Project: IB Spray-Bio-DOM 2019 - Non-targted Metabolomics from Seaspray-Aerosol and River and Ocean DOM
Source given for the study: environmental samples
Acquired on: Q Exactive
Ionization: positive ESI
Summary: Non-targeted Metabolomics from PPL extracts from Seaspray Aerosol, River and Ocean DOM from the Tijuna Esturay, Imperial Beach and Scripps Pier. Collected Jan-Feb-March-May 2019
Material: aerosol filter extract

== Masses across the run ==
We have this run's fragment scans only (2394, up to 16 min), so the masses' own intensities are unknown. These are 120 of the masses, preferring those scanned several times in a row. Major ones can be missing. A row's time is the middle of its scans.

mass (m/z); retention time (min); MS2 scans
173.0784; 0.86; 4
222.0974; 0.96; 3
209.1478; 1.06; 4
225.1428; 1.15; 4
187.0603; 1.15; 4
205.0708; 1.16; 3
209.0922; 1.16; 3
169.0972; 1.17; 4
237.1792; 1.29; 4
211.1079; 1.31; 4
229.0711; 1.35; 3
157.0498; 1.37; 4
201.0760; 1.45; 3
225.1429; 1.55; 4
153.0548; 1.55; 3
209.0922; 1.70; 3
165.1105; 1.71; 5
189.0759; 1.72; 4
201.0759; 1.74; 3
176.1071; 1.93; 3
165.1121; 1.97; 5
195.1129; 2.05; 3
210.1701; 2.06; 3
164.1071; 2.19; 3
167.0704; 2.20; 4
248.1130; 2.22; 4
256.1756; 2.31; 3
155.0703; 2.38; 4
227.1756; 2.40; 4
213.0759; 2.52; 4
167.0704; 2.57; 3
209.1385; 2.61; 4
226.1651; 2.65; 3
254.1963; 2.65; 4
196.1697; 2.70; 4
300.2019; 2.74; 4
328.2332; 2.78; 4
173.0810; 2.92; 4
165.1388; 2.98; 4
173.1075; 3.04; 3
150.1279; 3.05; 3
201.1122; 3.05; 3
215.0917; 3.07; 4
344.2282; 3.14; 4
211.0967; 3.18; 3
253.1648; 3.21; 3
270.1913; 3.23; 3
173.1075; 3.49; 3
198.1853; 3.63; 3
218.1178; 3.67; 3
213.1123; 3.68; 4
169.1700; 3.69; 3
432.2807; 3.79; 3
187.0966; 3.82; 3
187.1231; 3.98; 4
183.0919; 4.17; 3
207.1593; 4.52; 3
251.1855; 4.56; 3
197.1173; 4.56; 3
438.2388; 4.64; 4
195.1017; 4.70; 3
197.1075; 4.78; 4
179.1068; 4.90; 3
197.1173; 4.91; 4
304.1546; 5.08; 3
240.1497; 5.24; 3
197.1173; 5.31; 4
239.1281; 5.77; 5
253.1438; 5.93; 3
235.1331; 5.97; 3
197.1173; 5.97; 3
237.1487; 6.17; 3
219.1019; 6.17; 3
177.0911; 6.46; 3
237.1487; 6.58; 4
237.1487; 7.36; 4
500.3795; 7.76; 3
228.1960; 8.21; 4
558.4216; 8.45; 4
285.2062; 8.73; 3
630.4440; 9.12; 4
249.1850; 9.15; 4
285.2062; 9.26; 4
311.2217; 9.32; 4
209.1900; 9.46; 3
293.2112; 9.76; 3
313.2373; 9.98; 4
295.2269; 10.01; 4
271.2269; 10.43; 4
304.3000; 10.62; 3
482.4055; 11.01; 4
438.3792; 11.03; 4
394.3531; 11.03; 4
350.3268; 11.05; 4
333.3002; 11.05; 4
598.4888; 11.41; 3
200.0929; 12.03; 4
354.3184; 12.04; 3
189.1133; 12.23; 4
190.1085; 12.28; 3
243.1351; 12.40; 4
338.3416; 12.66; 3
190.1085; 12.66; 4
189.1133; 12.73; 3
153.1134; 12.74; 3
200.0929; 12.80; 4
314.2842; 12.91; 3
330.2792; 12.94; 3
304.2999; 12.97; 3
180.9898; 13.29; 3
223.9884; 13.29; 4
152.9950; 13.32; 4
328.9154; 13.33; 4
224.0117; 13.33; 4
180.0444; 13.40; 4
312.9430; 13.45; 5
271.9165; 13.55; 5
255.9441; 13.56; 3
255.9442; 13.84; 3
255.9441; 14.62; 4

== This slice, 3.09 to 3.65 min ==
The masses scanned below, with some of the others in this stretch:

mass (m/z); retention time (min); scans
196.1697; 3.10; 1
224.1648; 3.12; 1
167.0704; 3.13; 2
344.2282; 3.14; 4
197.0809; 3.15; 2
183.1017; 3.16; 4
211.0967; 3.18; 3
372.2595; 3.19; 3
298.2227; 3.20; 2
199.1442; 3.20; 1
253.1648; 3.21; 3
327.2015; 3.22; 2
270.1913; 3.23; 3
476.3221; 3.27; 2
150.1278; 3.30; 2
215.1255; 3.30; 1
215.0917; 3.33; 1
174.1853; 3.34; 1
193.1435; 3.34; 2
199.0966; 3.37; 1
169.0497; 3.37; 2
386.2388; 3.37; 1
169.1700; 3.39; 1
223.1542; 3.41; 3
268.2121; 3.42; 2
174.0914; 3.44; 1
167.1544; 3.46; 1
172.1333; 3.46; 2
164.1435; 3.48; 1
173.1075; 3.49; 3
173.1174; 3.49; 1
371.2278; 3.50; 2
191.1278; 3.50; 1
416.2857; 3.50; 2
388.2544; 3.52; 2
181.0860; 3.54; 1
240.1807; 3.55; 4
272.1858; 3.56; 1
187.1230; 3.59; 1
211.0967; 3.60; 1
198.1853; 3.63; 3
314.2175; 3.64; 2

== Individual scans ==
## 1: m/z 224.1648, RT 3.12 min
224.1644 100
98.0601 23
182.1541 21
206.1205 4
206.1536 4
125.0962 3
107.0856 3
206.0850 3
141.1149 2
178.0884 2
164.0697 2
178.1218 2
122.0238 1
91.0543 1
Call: Composition C13H22NO2+; not identified further.
Peak formulas, by exact mass:
224.1644 C13H22NO2+ precursor
206.1536 C13H20NO+
182.1541 C11H20NO+
178.1218 C11H16NO+
125.0962 C8H13O+
107.0856 C8H11+
98.0601 C5H8NO+
91.0543 C7H7+

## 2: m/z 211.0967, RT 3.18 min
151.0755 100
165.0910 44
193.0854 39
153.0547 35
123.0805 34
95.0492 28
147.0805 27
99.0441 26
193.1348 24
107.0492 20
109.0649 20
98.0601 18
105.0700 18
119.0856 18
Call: Composition C11H15O4+; not identified further.
Chance of each structure for C11H14O4 [M+H]+:
3-[5-(3-oxobutyl)furan-2-yl]propanoic acid, CC(=O)CCc1ccc(CCC(=O)O)o1: 0.12
other: 0.88
Peak formulas, by exact mass:
193.0854 C11H13O3+
165.0910 C10H13O2+
153.0547 C8H9O3+
151.0755 C9H11O2+
147.0805 C10H11O+
119.0856 C9H11+
109.0649 C7H9O+
107.0492 C7H7O+
105.0700 C8H9+
99.0441 C5H7O2+
95.0492 C6H7O+

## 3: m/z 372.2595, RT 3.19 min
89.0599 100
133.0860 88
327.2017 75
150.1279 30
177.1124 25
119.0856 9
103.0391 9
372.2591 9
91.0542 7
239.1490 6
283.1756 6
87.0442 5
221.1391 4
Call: Composition C16H38NO8+; not identified further. Likely class: Organooxygen compounds.
Peak formulas, by exact mass:
372.2591 C16H38NO8+ precursor
327.2017 C14H31O8+
283.1756 C12H27O7+
239.1490 C10H23O6+
177.1124 C8H17O4+
150.1279 C10H16N+
119.0856 C9H11+
103.0391 C4H7O3+
91.0542 C7H7+
89.0599 C4H9O2+
87.0442 C4H7O2+

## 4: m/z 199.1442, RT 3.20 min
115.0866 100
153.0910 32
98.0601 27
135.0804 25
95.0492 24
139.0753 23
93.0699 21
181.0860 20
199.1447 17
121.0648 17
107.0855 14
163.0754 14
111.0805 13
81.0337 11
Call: Composition C10H19N2O2+; not identified further.
Peak formulas, by exact mass:
199.1447 C10H19N2O2+ precursor
153.0910 C9H13O2+
139.0753 C8H11O2+
135.0804 C9H11O+
121.0648 C8H9O+
115.0866 C5H11N2O+
111.0805 C7H11O+
107.0855 C8H11+
98.0601 C5H8NO+
95.0492 C6H7O+
93.0699 C7H9+
81.0337 C5H5O+

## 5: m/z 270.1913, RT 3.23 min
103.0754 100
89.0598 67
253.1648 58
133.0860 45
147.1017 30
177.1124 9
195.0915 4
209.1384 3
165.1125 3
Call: [M+NH4]+ of C11H24O6: 2,5,8,11,14-Pentaoxahexadecan-16-ol, COCCOCCOCCOCCOCCO. Likely class: Organooxygen compounds.
Chance of each structure for C11H24O6 [M+NH4]+:
2,5,8,11,14-Pentaoxahexadecan-16-ol, COCCOCCOCCOCCOCCO: 0.95
other: 0.05
Peak formulas, by exact mass:
253.1648 C11H25O6+
177.1124 C8H17O4+
147.1017 C7H15O3+ (piece *CCOCCOCCOC)
103.0754 C5H11O2+ (piece *CCOCCOC)
89.0598 C4H9O2+

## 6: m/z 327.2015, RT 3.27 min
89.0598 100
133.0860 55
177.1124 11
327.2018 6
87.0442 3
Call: Composition C14H31O8+; not identified further. Likely class: Organooxygen compounds.
Peak formulas, by exact mass:
327.2018 C14H31O8+ precursor
177.1124 C8H17O4+
89.0598 C4H9O2+

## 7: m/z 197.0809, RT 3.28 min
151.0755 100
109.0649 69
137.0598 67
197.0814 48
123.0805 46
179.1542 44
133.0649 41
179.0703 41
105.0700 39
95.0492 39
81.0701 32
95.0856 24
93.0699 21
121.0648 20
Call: Composition C10H13O4+; not identified further.
Peak formulas, by exact mass:
197.0814 C10H13O4+ precursor
179.0703 C10H11O3+
151.0755 C9H11O2+
137.0598 C8H9O2+
133.0649 C9H9O+
121.0648 C8H9O+
109.0649 C7H9O+
105.0700 C8H9+
95.0856 C7H11+
95.0492 C6H7O+
93.0699 C7H9+
81.0701 C6H9+

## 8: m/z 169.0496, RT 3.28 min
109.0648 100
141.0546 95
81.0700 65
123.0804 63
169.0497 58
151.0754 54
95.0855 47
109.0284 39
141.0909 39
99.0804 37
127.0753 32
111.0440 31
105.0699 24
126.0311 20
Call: Ion C8H9O4+, likely [M+H]+ of C8H8O4; structure open.
Chance of each structure for C8H8O4 [M+H]+:
2,6-Dimethoxyquinone, COC1=CC(=O)C=C(OC)C1=O: 0.18
2,5-Dimethoxy-1,4-benzoquinone, COC1=CC(=O)C(OC)=CC1=O: 0.14
4,5-dimethoxycyclohexa-3,5-diene-1,2-dione, COC1=CC(=O)C(=O)C=C1OC: 0.05
3,5-dimethoxycyclohexa-3,5-diene-1,2-dione, COC1=CC(=O)C(=O)C(OC)=C1: 0.04
other: 0.59
Peak formulas, by exact mass:
169.0497 C8H9O4+ precursor
141.0546 C7H9O3+
126.0311 C6H6O3+•
111.0440 C6H7O2+
109.0284 C6H5O2+
81.0700 C6H9+

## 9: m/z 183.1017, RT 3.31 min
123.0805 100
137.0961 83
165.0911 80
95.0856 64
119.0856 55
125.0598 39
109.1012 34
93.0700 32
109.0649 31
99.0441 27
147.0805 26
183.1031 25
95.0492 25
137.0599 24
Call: Composition C10H15O3+; not identified further.
Peak formulas, by exact mass:
183.1031 C10H15O3+ precursor
165.0911 C10H13O2+
147.0805 C10H11O+
137.0961 C9H13O+
137.0599 C8H9O2+
125.0598 C7H9O2+
119.0856 C9H11+
109.1012 C8H13+
109.0649 C7H9O+
99.0441 C5H7O2+
95.0856 C7H11+
95.0492 C6H7O+
93.0700 C7H9+

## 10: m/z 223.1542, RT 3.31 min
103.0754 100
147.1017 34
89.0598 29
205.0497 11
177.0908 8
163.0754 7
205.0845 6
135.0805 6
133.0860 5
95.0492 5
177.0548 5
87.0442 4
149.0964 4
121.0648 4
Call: [M+H]+ of C10H22O5; a weak lead is Tetraglyme, COCCOCCOCCOCCOC or something close to it. Likely class: Organooxygen compounds.
Chance of each structure for C10H22O5 [M+H]+:
Tetraglyme, COCCOCCOCCOCCOC: 0.29
other: 0.71
Peak formulas, by exact mass:
147.1017 C7H15O3+
135.0805 C9H11O+
103.0754 C5H11O2+
95.0492 C6H7O+
89.0598 C4H9O2+
87.0442 C4H7O2+

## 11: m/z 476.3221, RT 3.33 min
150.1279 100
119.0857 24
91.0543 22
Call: Formula candidates: C24H46NO8+, score 0.89. Assuming C24H46NO8+: assigned product ions: 150.1279 C10H16N+, 119.0857 C9H11+, 91.0543 C7H7+. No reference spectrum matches.

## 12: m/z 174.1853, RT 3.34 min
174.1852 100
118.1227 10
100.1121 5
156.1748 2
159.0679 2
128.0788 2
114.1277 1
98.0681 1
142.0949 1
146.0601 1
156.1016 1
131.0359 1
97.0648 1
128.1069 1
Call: Ion C10H24NO+, likely [M+H]+ of C10H23NO; structure open. Likely class: Organonitrogen compounds. This scan alone may not settle the call.
Chance of each structure for C10H23NO [M+H]+:
2-(dibutylamino)ethanol, CCCCN(CCO)CCCC: 0.48
N-butyl-N-hexylhydroxylamine, CCCCCCN(O)CCCC: 0.04
other: 0.48
Peak formulas, by exact mass:
174.1852 C10H24NO+ precursor
156.1748 C10H22N+
118.1227 C6H16NO+
114.1277 C7H16N+
100.1121 C6H14N+

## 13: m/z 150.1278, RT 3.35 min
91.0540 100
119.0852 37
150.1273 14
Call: Composition C10H16N+; not identified further. Likely class: Benzene and substituted derivatives.
Peak formulas, by exact mass:
150.1273 C10H16N+ precursor
119.0852 C9H11+
91.0540 C7H7+

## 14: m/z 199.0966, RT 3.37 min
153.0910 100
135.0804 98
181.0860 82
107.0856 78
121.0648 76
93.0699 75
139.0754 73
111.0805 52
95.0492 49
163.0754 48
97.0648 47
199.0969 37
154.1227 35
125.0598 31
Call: Ion C10H15O4+, likely [M+H]+ of C10H14O4; structure open.
Peak formulas, by exact mass:
199.0969 C10H15O4+ precursor
181.0860 C10H13O3+
163.0754 C10H11O2+
153.0910 C9H13O2+
139.0754 C8H11O2+
135.0804 C9H11O+
125.0598 C7H9O2+
121.0648 C8H9O+
111.0805 C7H11O+
107.0856 C8H11+
97.0648 C6H9O+
95.0492 C6H7O+
93.0699 C7H9+

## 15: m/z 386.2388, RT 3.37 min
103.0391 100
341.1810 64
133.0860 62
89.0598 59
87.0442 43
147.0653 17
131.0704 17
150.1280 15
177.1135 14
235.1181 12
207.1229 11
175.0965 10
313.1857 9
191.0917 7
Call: Ion C16H36NO9+, likely [M+NH4]+ of C16H32O9; structure open.
Chance of each structure for C16H32O9 [M+NH4]+:
CCOC(=O)COCCOCCOCCOCCOCCOCCO: 0.14
other: 0.86
Peak formulas, by exact mass:
341.1810 C14H29O9+
313.1857 C13H29O8+
207.1229 C9H19O5+
191.0917 C8H15O5+
175.0965 C8H15O4+
150.1280 C10H16N+
147.0653 C6H11O4+
131.0704 C6H11O3+
103.0391 C4H7O3+
89.0598 C4H9O2+
87.0442 C4H7O2+

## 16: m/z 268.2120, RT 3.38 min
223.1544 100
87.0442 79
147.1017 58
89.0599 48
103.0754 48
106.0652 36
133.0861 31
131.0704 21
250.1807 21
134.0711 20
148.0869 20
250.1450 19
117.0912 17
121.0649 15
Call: Best ion formula, uncertain: C12H30NO5+.
Peak formulas, by exact mass:
223.1544 C10H23O5+
147.1017 C7H15O3+
131.0704 C6H11O3+
121.0649 C8H9O+
117.0912 C6H13O2+
103.0754 C5H11O2+
89.0599 C4H9O2+
87.0442 C4H7O2+

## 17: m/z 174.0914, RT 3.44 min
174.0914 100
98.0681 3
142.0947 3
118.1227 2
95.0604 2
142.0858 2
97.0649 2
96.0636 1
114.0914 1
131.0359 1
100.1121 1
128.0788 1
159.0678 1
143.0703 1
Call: Best ion formula, uncertain: C11H12NO+.

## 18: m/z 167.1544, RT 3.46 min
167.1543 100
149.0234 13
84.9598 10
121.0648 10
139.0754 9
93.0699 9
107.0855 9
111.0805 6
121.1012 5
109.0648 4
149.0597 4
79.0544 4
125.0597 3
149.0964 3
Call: Best ion formula, uncertain: C10H19N2+. Another ion of the same compound would help confirm this.

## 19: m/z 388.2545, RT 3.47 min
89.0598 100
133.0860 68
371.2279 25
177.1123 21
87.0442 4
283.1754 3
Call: [M+NH4]+ of C16H34O9; best candidate, uncertain: Octaethylene glycol, OCCOCCOCCOCCOCCOCCOCCOCCO. Likely class: Organooxygen compounds.
Chance of each structure for C16H34O9 [M+NH4]+:
Octaethylene glycol, OCCOCCOCCOCCOCCOCCOCCOCCO: 0.60
other: 0.40
Peak formulas, by exact mass:
371.2279 C16H35O9+
177.1123 C8H17O4+
89.0598 C4H9O2+
87.0442 C4H7O2+

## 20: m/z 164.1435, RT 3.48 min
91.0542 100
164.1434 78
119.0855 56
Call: Composition C11H18N+; not identified further. Likely class: Benzene and substituted derivatives.
Peak formulas, by exact mass:
164.1434 C11H18N+ precursor
119.0855 C9H11+
91.0542 C7H7+

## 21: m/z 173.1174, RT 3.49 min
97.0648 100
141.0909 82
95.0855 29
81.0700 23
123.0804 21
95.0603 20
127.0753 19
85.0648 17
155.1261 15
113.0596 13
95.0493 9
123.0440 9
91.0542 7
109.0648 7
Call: Composition C9H17O3+; not identified further.
Peak formulas, by exact mass:
141.0909 C8H13O2+
127.0753 C7H11O2+
113.0596 C6H9O2+
109.0648 C7H9O+
97.0648 C6H9O+
95.0855 C7H11+
95.0493 C6H7O+
91.0542 C7H7+
85.0648 C5H9O+
81.0700 C6H9+

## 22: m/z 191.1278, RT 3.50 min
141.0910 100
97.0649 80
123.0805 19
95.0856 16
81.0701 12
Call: Ion C9H19O4+, likely [M+H]+ of C9H18O4; structure open.
Chance of each structure for C9H18O4 [M+H]+:
2-(methoxymethyl)-4,6-dimethyloxane-3,5-diol, COCC1OC(C)C(O)C(C)C1O: 0.04
methyl (6S)-6,8-dihydroxyoctanoate, COC(=O)CCCCC(O)CCO: 0.04
2-(methoxymethyl)-5,6-dimethyloxane-3,4-diol, COCC1OC(C)C(C)C(O)C1O: 0.04
other: 0.88
Peak formulas, by exact mass:
141.0910 C8H13O2+
97.0649 C6H9O+
95.0856 C7H11+
81.0701 C6H9+

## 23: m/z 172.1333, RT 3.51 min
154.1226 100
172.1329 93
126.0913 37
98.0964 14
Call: Ion C9H18NO2+, likely [M+H]+ of C9H17NO2; structure open.
Chance of each structure for C9H17NO2 [M+H]+:
gabapentin, NCC1(CC(=O)O)CCCCC1: 0.19
other: 0.81
Peak formulas, by exact mass:
172.1329 C9H18NO2+ precursor
154.1226 C9H16NO+
126.0913 C7H12NO+
98.0964 C6H12N+

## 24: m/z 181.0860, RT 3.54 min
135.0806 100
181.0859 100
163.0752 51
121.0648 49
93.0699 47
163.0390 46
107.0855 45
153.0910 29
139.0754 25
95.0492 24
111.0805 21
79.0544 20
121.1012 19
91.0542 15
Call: Composition C10H13O3+; not identified further.
Peak formulas, by exact mass:
181.0859 C10H13O3+ precursor
163.0752 C10H11O2+
153.0910 C9H13O2+
139.0754 C8H11O2+
135.0806 C9H11O+
121.0648 C8H9O+
111.0805 C7H11O+
107.0855 C8H11+
95.0492 C6H7O+
93.0699 C7H9+
91.0542 C7H7+
79.0544 C6H7+

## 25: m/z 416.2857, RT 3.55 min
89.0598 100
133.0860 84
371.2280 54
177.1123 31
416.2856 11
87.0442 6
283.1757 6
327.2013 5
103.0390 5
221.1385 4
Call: Ion C18H42NO9+, likely [M+NH4]+ of C18H38O9; structure open. Likely class: Organooxygen compounds.
Chance of each structure for C18H38O9 [M+NH4]+:
3,6,9,12,15,18,21,24-octaoxahexacosan-1-ol, CCOCCOCCOCCOCCOCCOCCOCCOCCO: 0.41
other: 0.59
Peak formulas, by exact mass:
416.2856 C18H42NO9+ precursor
371.2280 C16H35O9+
327.2013 C14H31O8+
283.1757 C12H27O7+
221.1385 C10H21O5+
177.1123 C8H17O4+
103.0390 C4H7O3+
89.0598 C4H9O2+
87.0442 C4H7O2+

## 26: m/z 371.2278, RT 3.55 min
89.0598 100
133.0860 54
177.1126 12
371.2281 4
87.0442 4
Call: Appears at about the same time as scan 19, and together they fit one molecule, C16H34O9, as [M+NH4]+ there and [M+H]+ here. The ion is then C16H35O9+.
Peak formulas, by exact mass:
371.2281 C16H35O9+ precursor
177.1126 C8H17O4+
89.0598 C4H9O2+

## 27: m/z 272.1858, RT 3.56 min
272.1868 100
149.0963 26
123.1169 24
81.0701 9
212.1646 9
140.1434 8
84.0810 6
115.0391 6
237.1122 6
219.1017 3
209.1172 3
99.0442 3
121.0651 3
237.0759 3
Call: Ion C14H26NO4+, likely [M+H]+ of C14H25NO4; structure open.
Chance of each structure for C14H25NO4 [M+H]+:
CC1(C)CC(OC(=O)CCCC(=O)O)CC(C)(C)N1: 0.40
COC(=O)CCC(=O)OC1CC(C)(C)NC(C)(C)C1: 0.03
other: 0.57
Peak formulas, by exact mass:
272.1868 C14H26NO4+ precursor
212.1646 C12H22NO2+
209.1172 C12H17O3+
149.0963 C10H13O+
140.1434 C9H18N+
123.1169 C9H15+
121.0651 C8H9O+
115.0391 C5H7O3+
99.0442 C5H7O2+
84.0810 C5H10N+
81.0701 C6H9+

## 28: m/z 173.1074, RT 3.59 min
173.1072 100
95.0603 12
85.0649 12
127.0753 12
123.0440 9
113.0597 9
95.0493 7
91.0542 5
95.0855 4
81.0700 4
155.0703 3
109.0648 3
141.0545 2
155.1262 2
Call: Best ion formula, uncertain: C11H13N2+. The call may need more than this one scan.

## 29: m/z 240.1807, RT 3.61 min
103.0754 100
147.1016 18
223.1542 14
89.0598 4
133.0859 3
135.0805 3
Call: [M+NH4]+ of C10H22O5: Tetraglyme, COCCOCCOCCOCCOC. Likely class: Organooxygen compounds.
Chance of each structure for C10H22O5 [M+NH4]+:
Tetraglyme, COCCOCCOCCOCCOC: 0.97
other: 0.03
Peak formulas, by exact mass:
223.1542 C10H23O5+
147.1016 C7H15O3+ (piece *CCOCCOCCOC)
103.0754 C5H11O2+ (piece *CCOCCOC)
89.0598 C4H9O2+ (piece *COCCOC)

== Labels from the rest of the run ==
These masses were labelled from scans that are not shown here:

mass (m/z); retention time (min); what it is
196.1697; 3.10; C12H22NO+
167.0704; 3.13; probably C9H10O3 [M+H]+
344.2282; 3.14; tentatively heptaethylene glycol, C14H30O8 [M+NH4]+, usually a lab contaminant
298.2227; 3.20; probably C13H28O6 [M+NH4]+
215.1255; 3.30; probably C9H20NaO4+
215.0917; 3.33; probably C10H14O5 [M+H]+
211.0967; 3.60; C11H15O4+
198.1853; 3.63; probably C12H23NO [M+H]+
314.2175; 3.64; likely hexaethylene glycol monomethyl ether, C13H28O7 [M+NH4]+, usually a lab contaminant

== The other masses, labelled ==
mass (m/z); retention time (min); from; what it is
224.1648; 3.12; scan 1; C13H22NO2+
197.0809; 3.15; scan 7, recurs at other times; C10H13O4+ (perhaps background, or a peak's tail)
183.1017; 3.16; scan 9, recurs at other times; C10H15O3+ (perhaps background, or a peak's tail)
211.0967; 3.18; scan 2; C11H15O4+
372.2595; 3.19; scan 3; C16H38NO8+, in a PEG-type series, so probably a contaminant
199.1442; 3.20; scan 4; C10H19N2O2+
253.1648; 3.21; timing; probably [M+H]+ of the molecule that gives 270.1913 (2,5,8,11,14-Pentaoxahexadecan-16-ol), usually a lab contaminant
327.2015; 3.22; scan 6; C14H31O8+, in a PEG-type series, so probably a contaminant
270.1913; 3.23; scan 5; 2,5,8,11,14-Pentaoxahexadecan-16-ol, C11H24O6 [M+NH4]+, usually a lab contaminant
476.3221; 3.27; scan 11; unknown
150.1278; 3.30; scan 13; C10H16N+
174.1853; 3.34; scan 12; probably C10H23NO [M+H]+
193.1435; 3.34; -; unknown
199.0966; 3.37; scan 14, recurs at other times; probably C10H14O4 [M+H]+ (perhaps background, or a peak's tail)
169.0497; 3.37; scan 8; probably C8H8O4 [M+H]+
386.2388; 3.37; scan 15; probably C16H32O9 [M+NH4]+
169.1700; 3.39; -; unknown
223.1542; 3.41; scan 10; tentatively Tetraglyme or an isomer, C10H22O5 [M+H]+, usually a lab contaminant
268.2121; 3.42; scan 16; tentatively C12H30NO5+
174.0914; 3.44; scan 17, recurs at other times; tentatively C11H12NO+ (perhaps background, or a peak's tail)
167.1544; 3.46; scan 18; tentatively C10H19N2+
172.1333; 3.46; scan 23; probably C9H17NO2 [M+H]+
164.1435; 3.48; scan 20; C11H18N+
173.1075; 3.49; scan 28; tentatively C11H13N2+
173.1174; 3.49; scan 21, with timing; probably [M+H-H2O]+ of the molecule that gives 191.1278 (C9H18O4)
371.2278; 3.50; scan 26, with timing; probably [M+H]+ of the molecule that gives 388.2544 (tentatively Octaethylene glycol), usually a lab contaminant
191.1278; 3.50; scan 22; probably C9H18O4 [M+H]+
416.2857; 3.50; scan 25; probably C18H38O9 [M+NH4]+, in a PEG-type series, so probably a contaminant
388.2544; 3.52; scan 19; tentatively Octaethylene glycol, C16H34O9 [M+NH4]+, usually a lab contaminant
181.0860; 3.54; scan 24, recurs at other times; C10H13O3+ (perhaps background, or a peak's tail)
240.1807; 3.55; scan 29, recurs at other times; Tetraglyme, C10H22O5 [M+NH4]+, usually a lab contaminant (perhaps background, or a peak's tail)
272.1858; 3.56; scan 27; probably C14H25NO4 [M+H]+
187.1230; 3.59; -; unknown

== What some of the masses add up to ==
- At 3.23 min, 2 masses probably come from one molecule, 2,5,8,11,14-Pentaoxahexadecan-16-ol (C11H24O6), usually a lab contaminant: 270.1913 [M+NH4]+ and 253.1648 [M+H]+.
- At 3.50 min, 2 masses probably come from one molecule, C9H18O4: 191.1278 [M+H]+ and 173.1174 [M+H-H2O]+.
- At 3.52 min, 2 masses probably come from one molecule, tentatively Octaethylene glycol (C16H34O9), usually a lab contaminant: 388.2544 [M+NH4]+ and 371.2278 [M+H]+.